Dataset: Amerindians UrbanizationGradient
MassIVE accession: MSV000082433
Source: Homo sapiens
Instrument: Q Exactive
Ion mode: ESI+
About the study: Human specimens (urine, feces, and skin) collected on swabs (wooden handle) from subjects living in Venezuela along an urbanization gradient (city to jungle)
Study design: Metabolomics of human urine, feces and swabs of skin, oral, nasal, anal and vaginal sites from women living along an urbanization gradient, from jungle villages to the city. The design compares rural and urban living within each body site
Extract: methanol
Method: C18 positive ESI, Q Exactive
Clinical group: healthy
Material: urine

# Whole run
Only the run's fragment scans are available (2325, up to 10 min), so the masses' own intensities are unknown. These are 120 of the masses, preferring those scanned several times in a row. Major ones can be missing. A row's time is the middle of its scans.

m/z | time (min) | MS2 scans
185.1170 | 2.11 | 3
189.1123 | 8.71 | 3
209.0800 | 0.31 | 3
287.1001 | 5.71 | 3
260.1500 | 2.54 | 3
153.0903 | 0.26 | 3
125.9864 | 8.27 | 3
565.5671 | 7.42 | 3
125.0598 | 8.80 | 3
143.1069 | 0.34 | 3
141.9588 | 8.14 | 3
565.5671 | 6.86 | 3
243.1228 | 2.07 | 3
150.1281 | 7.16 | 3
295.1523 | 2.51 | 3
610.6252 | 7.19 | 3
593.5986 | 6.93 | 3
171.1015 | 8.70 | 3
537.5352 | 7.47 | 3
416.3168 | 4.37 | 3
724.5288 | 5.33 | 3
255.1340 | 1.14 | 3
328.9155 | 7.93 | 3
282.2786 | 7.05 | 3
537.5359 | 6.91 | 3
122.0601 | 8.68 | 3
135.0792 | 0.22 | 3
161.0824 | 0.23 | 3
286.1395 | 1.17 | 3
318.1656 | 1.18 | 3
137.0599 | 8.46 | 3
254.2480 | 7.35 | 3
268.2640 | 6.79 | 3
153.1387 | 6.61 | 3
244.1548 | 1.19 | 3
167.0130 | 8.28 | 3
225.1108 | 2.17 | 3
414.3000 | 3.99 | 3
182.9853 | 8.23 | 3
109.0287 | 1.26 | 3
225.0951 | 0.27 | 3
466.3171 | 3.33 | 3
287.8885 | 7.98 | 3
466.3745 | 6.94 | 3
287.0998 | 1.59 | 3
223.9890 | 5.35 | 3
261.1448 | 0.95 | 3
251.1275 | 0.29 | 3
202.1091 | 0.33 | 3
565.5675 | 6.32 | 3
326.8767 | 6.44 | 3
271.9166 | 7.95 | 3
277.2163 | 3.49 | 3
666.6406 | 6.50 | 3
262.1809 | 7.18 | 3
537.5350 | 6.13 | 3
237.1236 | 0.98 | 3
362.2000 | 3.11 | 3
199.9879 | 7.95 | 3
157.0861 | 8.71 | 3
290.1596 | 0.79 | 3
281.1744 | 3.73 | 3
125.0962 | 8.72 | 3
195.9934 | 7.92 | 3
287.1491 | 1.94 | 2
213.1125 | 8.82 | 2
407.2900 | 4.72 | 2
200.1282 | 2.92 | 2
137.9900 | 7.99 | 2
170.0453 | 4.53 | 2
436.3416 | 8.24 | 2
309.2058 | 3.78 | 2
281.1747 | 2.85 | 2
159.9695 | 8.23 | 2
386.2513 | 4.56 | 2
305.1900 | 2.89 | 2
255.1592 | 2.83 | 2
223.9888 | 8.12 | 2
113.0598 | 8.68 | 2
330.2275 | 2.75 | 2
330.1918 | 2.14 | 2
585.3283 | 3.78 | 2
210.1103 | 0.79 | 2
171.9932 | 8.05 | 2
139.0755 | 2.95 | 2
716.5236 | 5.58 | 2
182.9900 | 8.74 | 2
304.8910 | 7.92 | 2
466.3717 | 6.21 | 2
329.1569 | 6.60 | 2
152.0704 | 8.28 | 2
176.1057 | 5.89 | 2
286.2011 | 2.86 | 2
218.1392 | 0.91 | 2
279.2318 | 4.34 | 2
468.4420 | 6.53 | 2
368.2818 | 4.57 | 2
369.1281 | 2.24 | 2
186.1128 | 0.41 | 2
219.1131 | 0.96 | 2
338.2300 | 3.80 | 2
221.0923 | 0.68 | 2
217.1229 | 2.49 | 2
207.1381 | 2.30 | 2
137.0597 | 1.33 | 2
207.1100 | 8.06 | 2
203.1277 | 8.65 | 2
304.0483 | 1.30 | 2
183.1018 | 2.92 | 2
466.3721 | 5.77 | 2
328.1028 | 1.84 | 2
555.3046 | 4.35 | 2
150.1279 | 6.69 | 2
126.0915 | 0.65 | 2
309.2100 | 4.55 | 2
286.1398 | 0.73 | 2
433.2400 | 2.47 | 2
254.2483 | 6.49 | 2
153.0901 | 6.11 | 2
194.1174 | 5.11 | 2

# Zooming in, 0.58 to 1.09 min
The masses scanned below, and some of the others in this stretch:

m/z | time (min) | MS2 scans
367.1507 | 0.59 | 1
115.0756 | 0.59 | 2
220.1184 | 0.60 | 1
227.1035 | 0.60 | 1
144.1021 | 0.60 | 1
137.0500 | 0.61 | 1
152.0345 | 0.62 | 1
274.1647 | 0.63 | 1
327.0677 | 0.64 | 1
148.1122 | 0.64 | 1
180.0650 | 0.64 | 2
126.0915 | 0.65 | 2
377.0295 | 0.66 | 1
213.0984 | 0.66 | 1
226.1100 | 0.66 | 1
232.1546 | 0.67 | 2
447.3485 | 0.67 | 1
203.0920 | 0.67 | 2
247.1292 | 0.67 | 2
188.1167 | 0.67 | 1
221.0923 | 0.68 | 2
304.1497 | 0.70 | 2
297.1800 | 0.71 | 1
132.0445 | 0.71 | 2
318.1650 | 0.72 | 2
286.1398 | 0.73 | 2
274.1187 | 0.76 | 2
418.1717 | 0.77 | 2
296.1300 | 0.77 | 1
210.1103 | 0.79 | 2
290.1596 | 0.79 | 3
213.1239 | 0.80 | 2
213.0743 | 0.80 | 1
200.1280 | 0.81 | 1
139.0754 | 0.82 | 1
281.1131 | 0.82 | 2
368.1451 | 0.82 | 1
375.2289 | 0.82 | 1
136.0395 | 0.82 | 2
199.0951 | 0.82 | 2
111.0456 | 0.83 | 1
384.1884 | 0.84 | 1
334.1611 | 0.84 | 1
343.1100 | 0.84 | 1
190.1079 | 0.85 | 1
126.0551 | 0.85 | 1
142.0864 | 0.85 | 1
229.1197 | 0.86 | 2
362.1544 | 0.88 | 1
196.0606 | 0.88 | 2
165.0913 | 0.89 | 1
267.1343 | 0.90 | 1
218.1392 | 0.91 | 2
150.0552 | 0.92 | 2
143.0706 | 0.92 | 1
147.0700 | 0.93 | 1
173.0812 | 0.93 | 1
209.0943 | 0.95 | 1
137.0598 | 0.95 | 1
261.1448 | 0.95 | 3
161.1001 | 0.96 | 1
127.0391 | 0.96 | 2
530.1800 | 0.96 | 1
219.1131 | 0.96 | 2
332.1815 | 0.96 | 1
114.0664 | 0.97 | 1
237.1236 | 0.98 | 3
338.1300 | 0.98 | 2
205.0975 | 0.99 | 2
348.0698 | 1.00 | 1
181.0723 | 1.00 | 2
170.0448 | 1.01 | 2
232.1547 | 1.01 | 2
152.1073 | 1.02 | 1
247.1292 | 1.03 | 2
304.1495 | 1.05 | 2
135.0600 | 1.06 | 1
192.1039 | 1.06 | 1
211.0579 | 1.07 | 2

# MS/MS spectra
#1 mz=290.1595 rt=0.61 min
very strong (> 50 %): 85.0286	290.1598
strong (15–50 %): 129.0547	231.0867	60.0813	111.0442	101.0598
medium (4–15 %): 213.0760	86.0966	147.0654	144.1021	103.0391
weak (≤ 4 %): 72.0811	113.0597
Tentatively the lipid CAR 6:1;O2 (C13H23NO6, [M+H]+). Confidence 0.73.
Peak assignments:
- 290.1598: C13H24NO6+ (precursor)
- 231.0867: C10H15O6+
- 213.0760: C10H13O5+
- 147.0654: C6H11O4+
- 144.1021: C7H14NO2+
- 129.0547: C6H9O3+
- 111.0442: C6H7O2+
- 103.0391: C4H7O3+
- 101.0598: C5H9O2+
- 86.0966: C5H12N+
- 85.0286: C4H5O2+
- 60.0813: C3H10N+

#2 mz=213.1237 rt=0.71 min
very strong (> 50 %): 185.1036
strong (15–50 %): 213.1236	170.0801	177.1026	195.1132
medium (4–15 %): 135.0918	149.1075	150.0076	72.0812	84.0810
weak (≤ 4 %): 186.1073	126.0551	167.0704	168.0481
Ion C10H17N2O3+, likely [M+H]+ of C10H16N2O3; structure open.

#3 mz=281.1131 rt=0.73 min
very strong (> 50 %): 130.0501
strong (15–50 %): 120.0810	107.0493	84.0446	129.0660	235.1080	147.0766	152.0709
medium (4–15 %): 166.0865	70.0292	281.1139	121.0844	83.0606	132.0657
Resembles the [M+H]+ spectrum of FA 9:4 amide of glutamine (m/z 279.1339); the precursor differs by +O -CH2. So [M+H]+ of C13H16N2O5. Treat the relationship as a lead only.
Peak assignments:
- 281.1139: C13H17N2O5+ (precursor)
- 235.1080: C12H15N2O3+
- 152.0709: C8H10NO2+
- 147.0766: C5H11N2O3+
- 130.0501: C5H8NO3+
- 129.0660: C5H9N2O2+
- 120.0810: C8H10N+
- 107.0493: C7H7O+
- 84.0446: C4H6NO+
- 83.0606: C4H7N2+

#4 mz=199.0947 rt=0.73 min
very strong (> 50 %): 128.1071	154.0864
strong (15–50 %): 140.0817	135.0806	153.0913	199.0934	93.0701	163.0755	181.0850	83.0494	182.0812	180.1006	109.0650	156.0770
Losses from the precursor: H2O to 181.0850. By mass alone: 140.0817 C6H10N3O+, 93.0701 C7H9+.

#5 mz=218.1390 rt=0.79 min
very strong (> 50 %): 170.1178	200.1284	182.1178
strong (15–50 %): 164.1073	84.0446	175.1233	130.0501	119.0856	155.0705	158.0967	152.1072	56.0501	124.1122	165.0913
Composition C10H20NO4+; not identified further. Confidence 1.00.
Peak assignments:
- 200.1284: C10H18NO3+
- 182.1178: C10H16NO2+
- 170.1178: C9H16NO2+
- 165.0913: C10H13O2+
- 164.1073: C10H14NO+
- 155.0705: C8H11O3+
- 152.1072: C9H14NO+
- 130.0501: C5H8NO3+
- 124.1122: C8H14N+
- 119.0856: C9H11+
- 84.0446: C4H6NO+
- 56.0501: C3H6N+

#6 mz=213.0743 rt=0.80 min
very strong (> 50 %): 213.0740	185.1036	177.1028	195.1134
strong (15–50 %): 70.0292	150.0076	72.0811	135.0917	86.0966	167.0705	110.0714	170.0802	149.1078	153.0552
By mass alone: 153.0552 C8H9O3+, 70.0292 C3H4NO+.

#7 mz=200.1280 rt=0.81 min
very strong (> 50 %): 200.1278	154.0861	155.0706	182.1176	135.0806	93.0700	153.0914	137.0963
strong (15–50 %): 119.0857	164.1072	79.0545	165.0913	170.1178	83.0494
Composition C10H18NO3+; not identified further. Confidence 0.99.
Peak assignments:
- 200.1278: C10H18NO3+ (precursor)
- 182.1176: C10H16NO2+
- 170.1178: C9H16NO2+
- 165.0913: C10H13O2+
- 164.1072: C10H14NO+
- 155.0706: C8H11O3+
- 154.0861: C8H12NO2+
- 153.0914: C9H13O2+
- 137.0963: C9H13O+
- 135.0806: C9H11O+
- 119.0857: C9H11+
- 93.0700: C7H9+
- 83.0494: C5H7O+
- 79.0545: C6H7+

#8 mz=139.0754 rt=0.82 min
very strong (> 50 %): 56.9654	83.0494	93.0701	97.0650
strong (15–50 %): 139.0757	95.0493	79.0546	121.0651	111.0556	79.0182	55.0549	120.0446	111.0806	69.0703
Ion C8H11O2+, likely [M+H]+ of C8H10O2; structure open. Confidence 0.76.
Ranked candidates for C8H10O2 [M+H]+:
- 4-[(1S)-1-hydroxyethyl]phenol, CC(O)c1ccc(O)cc1: 0.08
- 4-Hydroxyphenylethanol, OCCc1ccc(O)cc1: 0.06
- none of these: 0.86
Peak assignments:
- 139.0757: C8H11O2+ (precursor)
- 121.0651: C8H9O+
- 111.0806: C7H11O+
- 97.0650: C6H9O+
- 95.0493: C6H7O+
- 93.0701: C7H9+
- 83.0494: C5H7O+
- 79.0546: C6H7+
- 79.0182: C5H3O+
- 69.0703: C5H9+
- 55.0549: C4H7+

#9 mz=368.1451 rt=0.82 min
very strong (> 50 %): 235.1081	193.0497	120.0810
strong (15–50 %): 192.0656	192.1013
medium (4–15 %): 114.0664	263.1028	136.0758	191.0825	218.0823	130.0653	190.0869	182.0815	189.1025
Tentatively Asp-Phe-Ser, NC(CC(=O)O)C(=O)NC(Cc1ccccc1)C(=O)NC(CO)C(=O)O or a related isomer (C16H21N3O7, [M+H]+). Confidence 0.52.
Ranked candidates for C16H21N3O7 [M+H]+:
- Asp-Phe-Ser, NC(CC(=O)O)C(=O)NC(Cc1ccccc1)C(=O)NC(CO)C(=O)O: 0.41
- Phe-Asp-Ser, NC(Cc1ccccc1)C(=O)NC(CC(=O)O)C(=O)NC(CO)C(=O)O: 0.05
- none of these: 0.54
Peak assignments:
- 263.1028: C13H15N2O4+
- 235.1081: C12H15N2O3+
- 218.0823: C12H12NO3+
- 193.0497: C10H9O4+
- 192.1013: C11H14NO2+
- 192.0656: C10H10NO3+
- 191.0825: C10H11N2O2+
- 190.0869: C11H12NO2+
- 189.1025: C11H13N2O+
- 182.0815: C9H12NO3+
- 136.0758: C8H10NO+
- 130.0653: C9H8N+
- 120.0810: C8H10N+
- 114.0664: C4H8N3O+

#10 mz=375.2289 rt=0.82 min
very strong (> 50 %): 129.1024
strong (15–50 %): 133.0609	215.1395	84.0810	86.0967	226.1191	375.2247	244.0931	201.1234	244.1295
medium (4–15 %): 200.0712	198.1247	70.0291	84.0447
Formula candidates: C21H31N2O4+, score 0.52. The first would be C21H30N2O4 as [M+H]+. If C21H31N2O4+: assigned ions: 215.1395 C10H19N2O3+, 201.1234 C9H17N2O3+, 200.0712 C12H10NO2+, 133.0609 C4H9N2O3+, 129.1024 C6H13N2O+, 86.0967 C5H12N+, 84.0810 C5H10N+, 84.0447 C4H6NO+, 70.0291 C3H4NO+.

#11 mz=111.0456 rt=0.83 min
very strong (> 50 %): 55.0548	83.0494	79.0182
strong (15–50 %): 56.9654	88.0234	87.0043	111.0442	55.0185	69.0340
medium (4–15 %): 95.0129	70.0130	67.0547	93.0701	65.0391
Composition C6H7O2+; not identified further. Confidence 0.92.
Peak assignments:
- 111.0442: C6H7O2+ (precursor)
- 95.0129: C5H3O2+
- 83.0494: C5H7O+
- 79.0182: C5H3O+
- 69.0340: C4H5O+
- 67.0547: C5H7+
- 65.0391: C5H5+
- 55.0548: C4H7+
- 55.0185: C3H3O+

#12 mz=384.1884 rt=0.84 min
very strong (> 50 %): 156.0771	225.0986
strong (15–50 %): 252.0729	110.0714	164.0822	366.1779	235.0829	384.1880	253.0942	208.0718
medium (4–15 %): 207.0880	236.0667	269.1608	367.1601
Tentatively CC(C)CC(NC(=O)C(Cc1cnc[nH]1)NC(=O)C(N)CC(=O)O)C(=O)O or a related isomer (C16H25N5O6, [M+H]+). Confidence 0.51.
Peak assignments:
- 384.1880: C16H26N5O6+ (precursor)
- 367.1601: C16H23N4O6+
- 366.1779: C16H24N5O5+
- 269.1608: C12H21N4O3+
- 253.0942: C10H13N4O4+
- 252.0729: C9H10N5O4+
- 236.0667: C10H10N3O4+
- 235.0829: C10H11N4O3+
- 225.0986: C9H13N4O3+
- 208.0718: C9H10N3O3+
- 207.0880: C9H11N4O2+
- 164.0822: C8H10N3O+
- 156.0771: C6H10N3O2+
- 110.0714: C5H8N3+

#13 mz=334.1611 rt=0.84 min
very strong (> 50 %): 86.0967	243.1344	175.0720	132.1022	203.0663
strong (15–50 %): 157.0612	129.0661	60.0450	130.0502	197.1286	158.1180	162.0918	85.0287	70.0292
Ion C13H24N3O7+, likely [M+H]+ of C13H23N3O7; structure open. Confidence 0.92.
Peak assignments:
- 243.1344: C11H19N2O4+
- 203.0663: C7H11N2O5+
- 197.1286: C10H17N2O2+
- 175.0720: C6H11N2O4+
- 162.0918: C10H12NO+
- 158.1180: C8H16NO2+
- 157.0612: C6H9N2O3+
- 132.1022: C6H14NO2+
- 130.0502: C5H8NO3+
- 129.0661: C5H9N2O2+
- 86.0967: C5H12N+
- 85.0287: C4H5O2+
- 70.0292: C3H4NO+
- 60.0450: C2H6NO+

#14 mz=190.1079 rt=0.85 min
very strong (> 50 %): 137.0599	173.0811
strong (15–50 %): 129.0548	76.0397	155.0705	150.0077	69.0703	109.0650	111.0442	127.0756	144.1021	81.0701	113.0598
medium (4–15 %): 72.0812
Composition C8H16NO4+; not identified further. Confidence 1.00.
Peak assignments:
- 173.0811: C8H13O4+
- 155.0705: C8H11O3+
- 144.1021: C7H14NO2+
- 137.0599: C8H9O2+
- 129.0548: C6H9O3+
- 127.0756: C7H11O2+
- 113.0598: C6H9O2+
- 111.0442: C6H7O2+
- 109.0650: C7H9O+
- 81.0701: C6H9+
- 76.0397: C2H6NO2+
- 72.0812: C4H10N+
- 69.0703: C5H9+

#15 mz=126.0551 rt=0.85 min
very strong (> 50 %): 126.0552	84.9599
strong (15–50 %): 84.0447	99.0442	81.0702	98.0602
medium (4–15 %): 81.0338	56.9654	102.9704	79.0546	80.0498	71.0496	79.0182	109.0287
Composition C6H8NO2+; not identified further. Confidence 0.97.
Peak assignments:
- 126.0552: C6H8NO2+ (precursor)
- 109.0287: C6H5O2+
- 99.0442: C5H7O2+
- 98.0602: C5H8NO+
- 84.0447: C4H6NO+
- 81.0338: C5H5O+
- 80.0498: C5H6N+
- 79.0182: C5H3O+
- 71.0496: C4H7O+

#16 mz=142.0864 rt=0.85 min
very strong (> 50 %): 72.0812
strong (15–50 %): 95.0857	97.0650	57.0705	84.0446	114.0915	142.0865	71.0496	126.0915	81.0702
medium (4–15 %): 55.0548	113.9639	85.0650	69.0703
Composition C7H12NO2+; not identified further. Confidence 1.00.
Peak assignments:
- 142.0865: C7H12NO2+ (precursor)
- 114.0915: C6H12NO+
- 97.0650: C6H9O+
- 85.0650: C5H9O+
- 84.0446: C4H6NO+
- 81.0702: C6H9+
- 72.0812: C4H10N+
- 71.0496: C4H7O+
- 69.0703: C5H9+
- 57.0705: C4H9+
- 55.0548: C4H7+

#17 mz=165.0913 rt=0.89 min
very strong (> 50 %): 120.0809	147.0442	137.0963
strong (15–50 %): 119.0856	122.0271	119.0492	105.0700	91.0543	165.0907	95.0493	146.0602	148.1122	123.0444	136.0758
Losses from the precursor: CO to 137.0963, CH2O2 to 119.0856, C2H6O to 119.0492, C2H4O2 to 105.0700. By mass alone: 123.0444 C7H7O2+, 120.0809 C8H10N+, 119.0856 C9H11+, 105.0700 C8H9+, 91.0543 C7H7+. Possible markers: 120.0809 (phenylalanine immonium), 91.0543 (benzyl or tropylium).

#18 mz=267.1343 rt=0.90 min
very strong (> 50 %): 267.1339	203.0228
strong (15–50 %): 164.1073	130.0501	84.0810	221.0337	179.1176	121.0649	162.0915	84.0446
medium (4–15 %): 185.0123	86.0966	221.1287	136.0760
Ion C13H19N2O4+, likely [M+H]+ of C13H18N2O4; structure open. Confidence 0.76.
Peak assignments:
- 267.1339: C13H19N2O4+ (precursor)
- 221.1287: C12H17N2O2+
- 179.1176: C10H15N2O+
- 164.1073: C10H14NO+
- 162.0915: C10H12NO+
- 136.0760: C8H10NO+
- 130.0501: C5H8NO3+
- 121.0649: C8H9O+
- 86.0966: C5H12N+
- 84.0810: C5H10N+
- 84.0446: C4H6NO+

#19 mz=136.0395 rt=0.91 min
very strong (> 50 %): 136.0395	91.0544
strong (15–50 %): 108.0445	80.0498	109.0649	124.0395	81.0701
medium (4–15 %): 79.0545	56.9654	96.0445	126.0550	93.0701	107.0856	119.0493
Composition C7H6NO2+; not identified further.

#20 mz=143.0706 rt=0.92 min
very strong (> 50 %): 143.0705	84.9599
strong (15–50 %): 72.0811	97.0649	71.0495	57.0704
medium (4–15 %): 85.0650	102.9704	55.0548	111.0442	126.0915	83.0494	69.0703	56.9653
Best ion formula, uncertain: C7H11O3+.

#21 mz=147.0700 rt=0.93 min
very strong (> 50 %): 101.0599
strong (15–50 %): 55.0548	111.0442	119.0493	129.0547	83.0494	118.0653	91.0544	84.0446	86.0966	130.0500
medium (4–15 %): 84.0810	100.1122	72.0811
By mass alone: 86.0966 C5H12N+, 84.0810 C5H10N+, 72.0811 C4H10N+, 55.0548 C4H7+. Possible markers: 86.0966 (leucine or isoleucine immonium).

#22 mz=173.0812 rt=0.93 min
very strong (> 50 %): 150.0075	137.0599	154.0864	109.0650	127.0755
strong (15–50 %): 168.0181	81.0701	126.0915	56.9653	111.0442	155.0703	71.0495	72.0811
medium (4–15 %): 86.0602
Losses from the precursor: H2O to 155.0703, 2 H2O to 137.0599, CH2O2 to 127.0755, CH2O2 + H2O to 109.0650. By mass alone: 81.0701 C6H9+, 71.0495 C4H7O+.

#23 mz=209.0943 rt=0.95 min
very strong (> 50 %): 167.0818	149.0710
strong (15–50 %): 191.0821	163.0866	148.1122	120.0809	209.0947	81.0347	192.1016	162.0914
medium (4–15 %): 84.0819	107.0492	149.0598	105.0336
No confident match or formula.

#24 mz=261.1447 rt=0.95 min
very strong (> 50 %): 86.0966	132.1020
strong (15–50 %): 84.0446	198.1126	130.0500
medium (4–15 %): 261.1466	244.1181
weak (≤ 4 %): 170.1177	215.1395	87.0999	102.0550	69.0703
[M+H]+ of gamma-Glutamylleucine (C11H20N2O5); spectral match. CC(C)CC(N=C(O)CCC(N)C(=O)O)C(=O)O Stereochemistry is not determined.
Peak assignments:
- 261.1466: C11H21N2O5+ (precursor)
- 244.1181: C11H18NO5+
- 198.1126: C10H16NO3+
- 170.1177: C9H16NO2+
- 132.1020: C6H14NO2+
- 130.0500: C5H8NO3+
- 102.0550: C4H8NO2+
- 86.0966: C5H12N+
- 84.0446: C4H6NO+

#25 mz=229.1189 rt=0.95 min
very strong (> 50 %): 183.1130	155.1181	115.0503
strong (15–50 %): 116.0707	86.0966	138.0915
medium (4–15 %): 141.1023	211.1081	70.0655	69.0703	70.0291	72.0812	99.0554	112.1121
Ion C10H17N2O4+, likely [M+H]+ of C10H16N2O4; structure open. Confidence 0.95. Class: Carboxylic acids and derivatives.
Peak assignments:
- 211.1081: C10H15N2O3+
- 183.1130: C9H15N2O2+
- 155.1181: C8H15N2O+
- 141.1023: C7H13N2O+
- 138.0915: C8H12NO+
- 116.0707: C5H10NO2+
- 115.0503: C4H7N2O2+
- 112.1121: C7H14N+
- 99.0554: C4H7N2O+
- 86.0966: C5H12N+
- 72.0812: C4H10N+
- 70.0655: C4H8N+
- 70.0291: C3H4NO+
- 69.0703: C5H9+

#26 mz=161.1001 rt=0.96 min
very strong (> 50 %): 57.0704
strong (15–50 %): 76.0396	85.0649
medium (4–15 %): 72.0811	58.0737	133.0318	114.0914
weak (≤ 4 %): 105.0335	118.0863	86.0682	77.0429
Ion C7H14NO3+, likely [M+H]+ of C7H13NO3; structure open. Confidence 0.92. Class: Carboxylic acids and derivatives. The selected precursor is its M+1 isotope peak.

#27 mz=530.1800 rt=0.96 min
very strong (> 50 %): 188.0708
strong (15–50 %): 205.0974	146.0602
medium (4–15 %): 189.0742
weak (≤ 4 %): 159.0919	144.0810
Formula candidates: C22H32N3O10S+, score 0.10.

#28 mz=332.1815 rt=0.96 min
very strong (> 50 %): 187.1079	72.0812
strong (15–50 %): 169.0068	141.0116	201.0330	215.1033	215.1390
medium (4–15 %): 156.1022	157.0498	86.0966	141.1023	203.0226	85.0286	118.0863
Tentatively Asp-Val-Val, CC(C)C(NC(=O)C(NC(=O)C(N)CC(=O)O)C(C)C)C(=O)O or a related isomer (C14H25N3O6, [M+H]+). Confidence 0.51.
Ranked candidates for C14H25N3O6 [M+H]+:
- Asp-Val-Val, CC(C)C(NC(=O)C(NC(=O)C(N)CC(=O)O)C(C)C)C(=O)O: 0.15
- Val-Asp-Val, CC(C)C(N)C(=O)NC(CC(=O)O)C(=O)NC(C(=O)O)C(C)C: 0.03
- none of these: 0.82
Peak assignments:
- 215.1390: C10H19N2O3+
- 215.1033: C9H15N2O4+
- 187.1079: C8H15N2O3+
- 157.0498: C7H9O4+
- 156.1022: C8H14NO2+
- 141.1023: C7H13N2O+
- 118.0863: C5H12NO2+
- 86.0966: C5H12N+
- 85.0286: C4H5O2+
- 72.0812: C4H10N+

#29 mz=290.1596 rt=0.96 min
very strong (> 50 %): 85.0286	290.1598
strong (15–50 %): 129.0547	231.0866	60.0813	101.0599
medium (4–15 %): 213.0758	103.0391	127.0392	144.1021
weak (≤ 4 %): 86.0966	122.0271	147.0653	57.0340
Tentatively the lipid CAR 6:1;O2 (C13H23NO6, [M+H]+). Confidence 0.75.
Peak assignments:
- 290.1598: C13H24NO6+ (precursor)
- 231.0866: C10H15O6+
- 213.0758: C10H13O5+
- 144.1021: C7H14NO2+
- 129.0547: C6H9O3+
- 127.0392: C6H7O3+
- 103.0391: C4H7O3+
- 101.0599: C5H9O2+
- 85.0286: C4H5O2+
- 60.0813: C3H10N+

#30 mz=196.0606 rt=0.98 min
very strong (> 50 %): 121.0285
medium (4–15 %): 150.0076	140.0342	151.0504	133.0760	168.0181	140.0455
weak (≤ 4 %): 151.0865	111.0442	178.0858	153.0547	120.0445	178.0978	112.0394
Ion C9H10NO4+, likely [M+H]+ of C9H9NO4; structure open. A better scan would help confirm this. Confidence 0.93.
Ranked candidates for C9H9NO4 [M+H]+:
- 4-Hydroxyhippuric acid, O=C(O)CNC(=O)c1ccc(O)cc1: 0.08
- Salicyluric acid, O=C(O)CNC(=O)c1ccccc1O: 0.06
- m-Hydroxyhippuric acid, O=C(O)CNC(=O)c1cccc(O)c1: 0.05
- none of these: 0.81
Peak assignments:
- 140.0342: C6H6NO3+
- 121.0285: C7H5O2+

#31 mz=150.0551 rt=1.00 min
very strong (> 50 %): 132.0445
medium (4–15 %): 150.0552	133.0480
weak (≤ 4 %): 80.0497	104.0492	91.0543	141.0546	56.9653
Ion C8H8NO2+, likely [M+H]+ of C8H7NO2; structure open. Confidence 0.96.
Ranked candidates for C8H7NO2 [M+H]+:
- 3H-indole-2,3-diol, OC1=Nc2ccccc2C1O: 0.35
- 3-amino-3H-2-benzofuran-1-one, NC1OC(=O)c2ccccc21: 0.03
- 2-methanimidoylbenzoic acid, N=Cc1ccccc1C(=O)O: 0.03
- none of these: 0.59
Peak assignments:
- 150.0552: C8H8NO2+ (precursor)
- 132.0445: C8H6NO+

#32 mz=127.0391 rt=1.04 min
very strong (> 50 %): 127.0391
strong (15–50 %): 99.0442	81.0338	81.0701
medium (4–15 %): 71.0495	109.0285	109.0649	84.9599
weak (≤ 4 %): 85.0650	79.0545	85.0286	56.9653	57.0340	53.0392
Composition C6H7O3+; not identified further. Confidence 1.00.
Peak assignments:
- 127.0391: C6H7O3+ (precursor)
- 109.0285: C6H5O2+
- 99.0442: C5H7O2+
- 85.0286: C4H5O2+
- 81.0338: C5H5O+
- 71.0495: C4H7O+
- 57.0340: C3H5O+
- 53.0392: C4H5+

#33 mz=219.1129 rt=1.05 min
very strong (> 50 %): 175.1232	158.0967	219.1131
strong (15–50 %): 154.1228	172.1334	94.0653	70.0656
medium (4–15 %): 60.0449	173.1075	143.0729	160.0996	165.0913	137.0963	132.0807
Composition C12H15N2O2+; not identified further. Confidence 0.96.
Peak assignments:
- 219.1131: C12H15N2O2+ (precursor)
- 175.1232: C11H15N2+
- 173.1075: C11H13N2+
- 165.0913: C10H13O2+
- 158.0967: C11H12N+
- 143.0729: C10H9N+•
- 137.0963: C9H13O+
- 132.0807: C9H10N+
- 94.0653: C6H8N+
- 70.0656: C4H8N+
- 60.0449: C2H6NO+

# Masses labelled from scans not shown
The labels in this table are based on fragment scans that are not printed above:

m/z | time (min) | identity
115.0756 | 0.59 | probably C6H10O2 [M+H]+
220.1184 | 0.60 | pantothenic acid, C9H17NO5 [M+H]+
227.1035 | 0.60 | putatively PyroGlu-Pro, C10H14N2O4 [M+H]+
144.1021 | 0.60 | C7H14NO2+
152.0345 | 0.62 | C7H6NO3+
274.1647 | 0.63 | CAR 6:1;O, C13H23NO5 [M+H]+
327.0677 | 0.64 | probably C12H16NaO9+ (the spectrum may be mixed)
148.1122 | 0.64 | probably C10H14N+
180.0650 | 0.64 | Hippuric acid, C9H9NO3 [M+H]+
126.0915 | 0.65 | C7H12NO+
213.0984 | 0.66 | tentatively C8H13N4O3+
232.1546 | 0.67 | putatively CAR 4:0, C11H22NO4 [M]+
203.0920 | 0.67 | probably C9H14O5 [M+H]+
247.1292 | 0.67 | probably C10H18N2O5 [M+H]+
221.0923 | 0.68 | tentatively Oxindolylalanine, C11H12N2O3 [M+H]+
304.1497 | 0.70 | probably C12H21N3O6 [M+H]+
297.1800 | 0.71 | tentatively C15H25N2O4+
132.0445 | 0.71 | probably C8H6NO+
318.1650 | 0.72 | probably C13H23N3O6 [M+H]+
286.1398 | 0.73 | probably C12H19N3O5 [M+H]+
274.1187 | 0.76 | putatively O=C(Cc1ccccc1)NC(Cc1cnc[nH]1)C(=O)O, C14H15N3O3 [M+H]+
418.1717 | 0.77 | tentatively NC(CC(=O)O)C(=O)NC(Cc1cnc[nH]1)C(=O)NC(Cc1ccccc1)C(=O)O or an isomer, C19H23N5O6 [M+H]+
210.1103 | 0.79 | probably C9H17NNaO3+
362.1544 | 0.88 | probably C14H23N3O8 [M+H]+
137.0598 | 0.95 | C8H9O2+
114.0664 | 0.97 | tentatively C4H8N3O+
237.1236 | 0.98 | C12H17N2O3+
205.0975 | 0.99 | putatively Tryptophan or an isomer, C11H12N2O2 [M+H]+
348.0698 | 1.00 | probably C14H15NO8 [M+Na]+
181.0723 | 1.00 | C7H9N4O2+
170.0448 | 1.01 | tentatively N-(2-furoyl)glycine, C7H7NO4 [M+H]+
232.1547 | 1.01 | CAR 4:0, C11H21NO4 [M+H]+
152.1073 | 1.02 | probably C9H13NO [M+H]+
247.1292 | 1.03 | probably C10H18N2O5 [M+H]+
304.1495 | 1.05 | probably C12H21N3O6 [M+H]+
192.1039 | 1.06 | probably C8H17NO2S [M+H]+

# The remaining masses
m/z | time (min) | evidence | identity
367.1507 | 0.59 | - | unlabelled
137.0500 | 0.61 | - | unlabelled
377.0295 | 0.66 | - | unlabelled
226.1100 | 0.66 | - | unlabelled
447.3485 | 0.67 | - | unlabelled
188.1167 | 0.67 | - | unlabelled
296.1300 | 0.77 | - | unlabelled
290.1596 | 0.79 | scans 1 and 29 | tentatively CAR 6:1;O2, C13H23NO6 [M+H]+
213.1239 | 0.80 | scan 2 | probably C10H16N2O3 [M+H]+
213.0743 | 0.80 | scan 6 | unlabelled
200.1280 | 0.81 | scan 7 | C10H18NO3+
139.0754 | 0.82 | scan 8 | probably C8H10O2 [M+H]+
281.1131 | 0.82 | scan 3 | probably C13H16N2O5 [M+H]+
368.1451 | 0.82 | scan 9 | tentatively Asp-Phe-Ser or an isomer, C16H21N3O7 [M+H]+
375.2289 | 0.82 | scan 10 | unlabelled
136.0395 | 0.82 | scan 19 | probably C7H6NO2+
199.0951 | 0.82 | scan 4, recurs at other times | unlabelled (perhaps background, or a peak's tail)
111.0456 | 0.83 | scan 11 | C6H7O2+
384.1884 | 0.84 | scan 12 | tentatively CC(C)CC(NC(=O)C(Cc1cnc[nH]1)NC(=O)C(N)CC(=O)O)C(=O)O or an isomer, C16H25N5O6 [M+H]+
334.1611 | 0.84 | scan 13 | probably C13H23N3O7 [M+H]+
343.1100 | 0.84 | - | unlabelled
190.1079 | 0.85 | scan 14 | C8H16NO4+
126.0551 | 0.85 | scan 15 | C6H8NO2+
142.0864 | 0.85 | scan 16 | C7H12NO2+
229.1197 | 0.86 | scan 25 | probably C10H16N2O4 [M+H]+
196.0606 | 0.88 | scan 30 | probably C9H9NO4 [M+H]+
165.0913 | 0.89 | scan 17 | unlabelled
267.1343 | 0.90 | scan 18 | probably C13H18N2O4 [M+H]+
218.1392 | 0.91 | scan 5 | C10H20NO4+
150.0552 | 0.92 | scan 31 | probably C8H7NO2 [M+H]+
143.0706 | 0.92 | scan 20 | tentatively C7H11O3+
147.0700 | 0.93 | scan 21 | unlabelled
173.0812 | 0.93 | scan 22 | unlabelled
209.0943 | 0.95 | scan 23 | unlabelled
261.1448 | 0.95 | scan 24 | putatively gamma-Glutamylleucine or an isomer, C11H20N2O5 [M+H]+
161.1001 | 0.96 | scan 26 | perhaps an isotope peak of C7H14NO3+
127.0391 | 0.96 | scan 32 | C6H7O3+
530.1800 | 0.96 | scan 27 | unlabelled
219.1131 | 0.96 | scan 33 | C12H15N2O2+
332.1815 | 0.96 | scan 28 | tentatively Asp-Val-Val or an isomer, C14H25N3O6 [M+H]+
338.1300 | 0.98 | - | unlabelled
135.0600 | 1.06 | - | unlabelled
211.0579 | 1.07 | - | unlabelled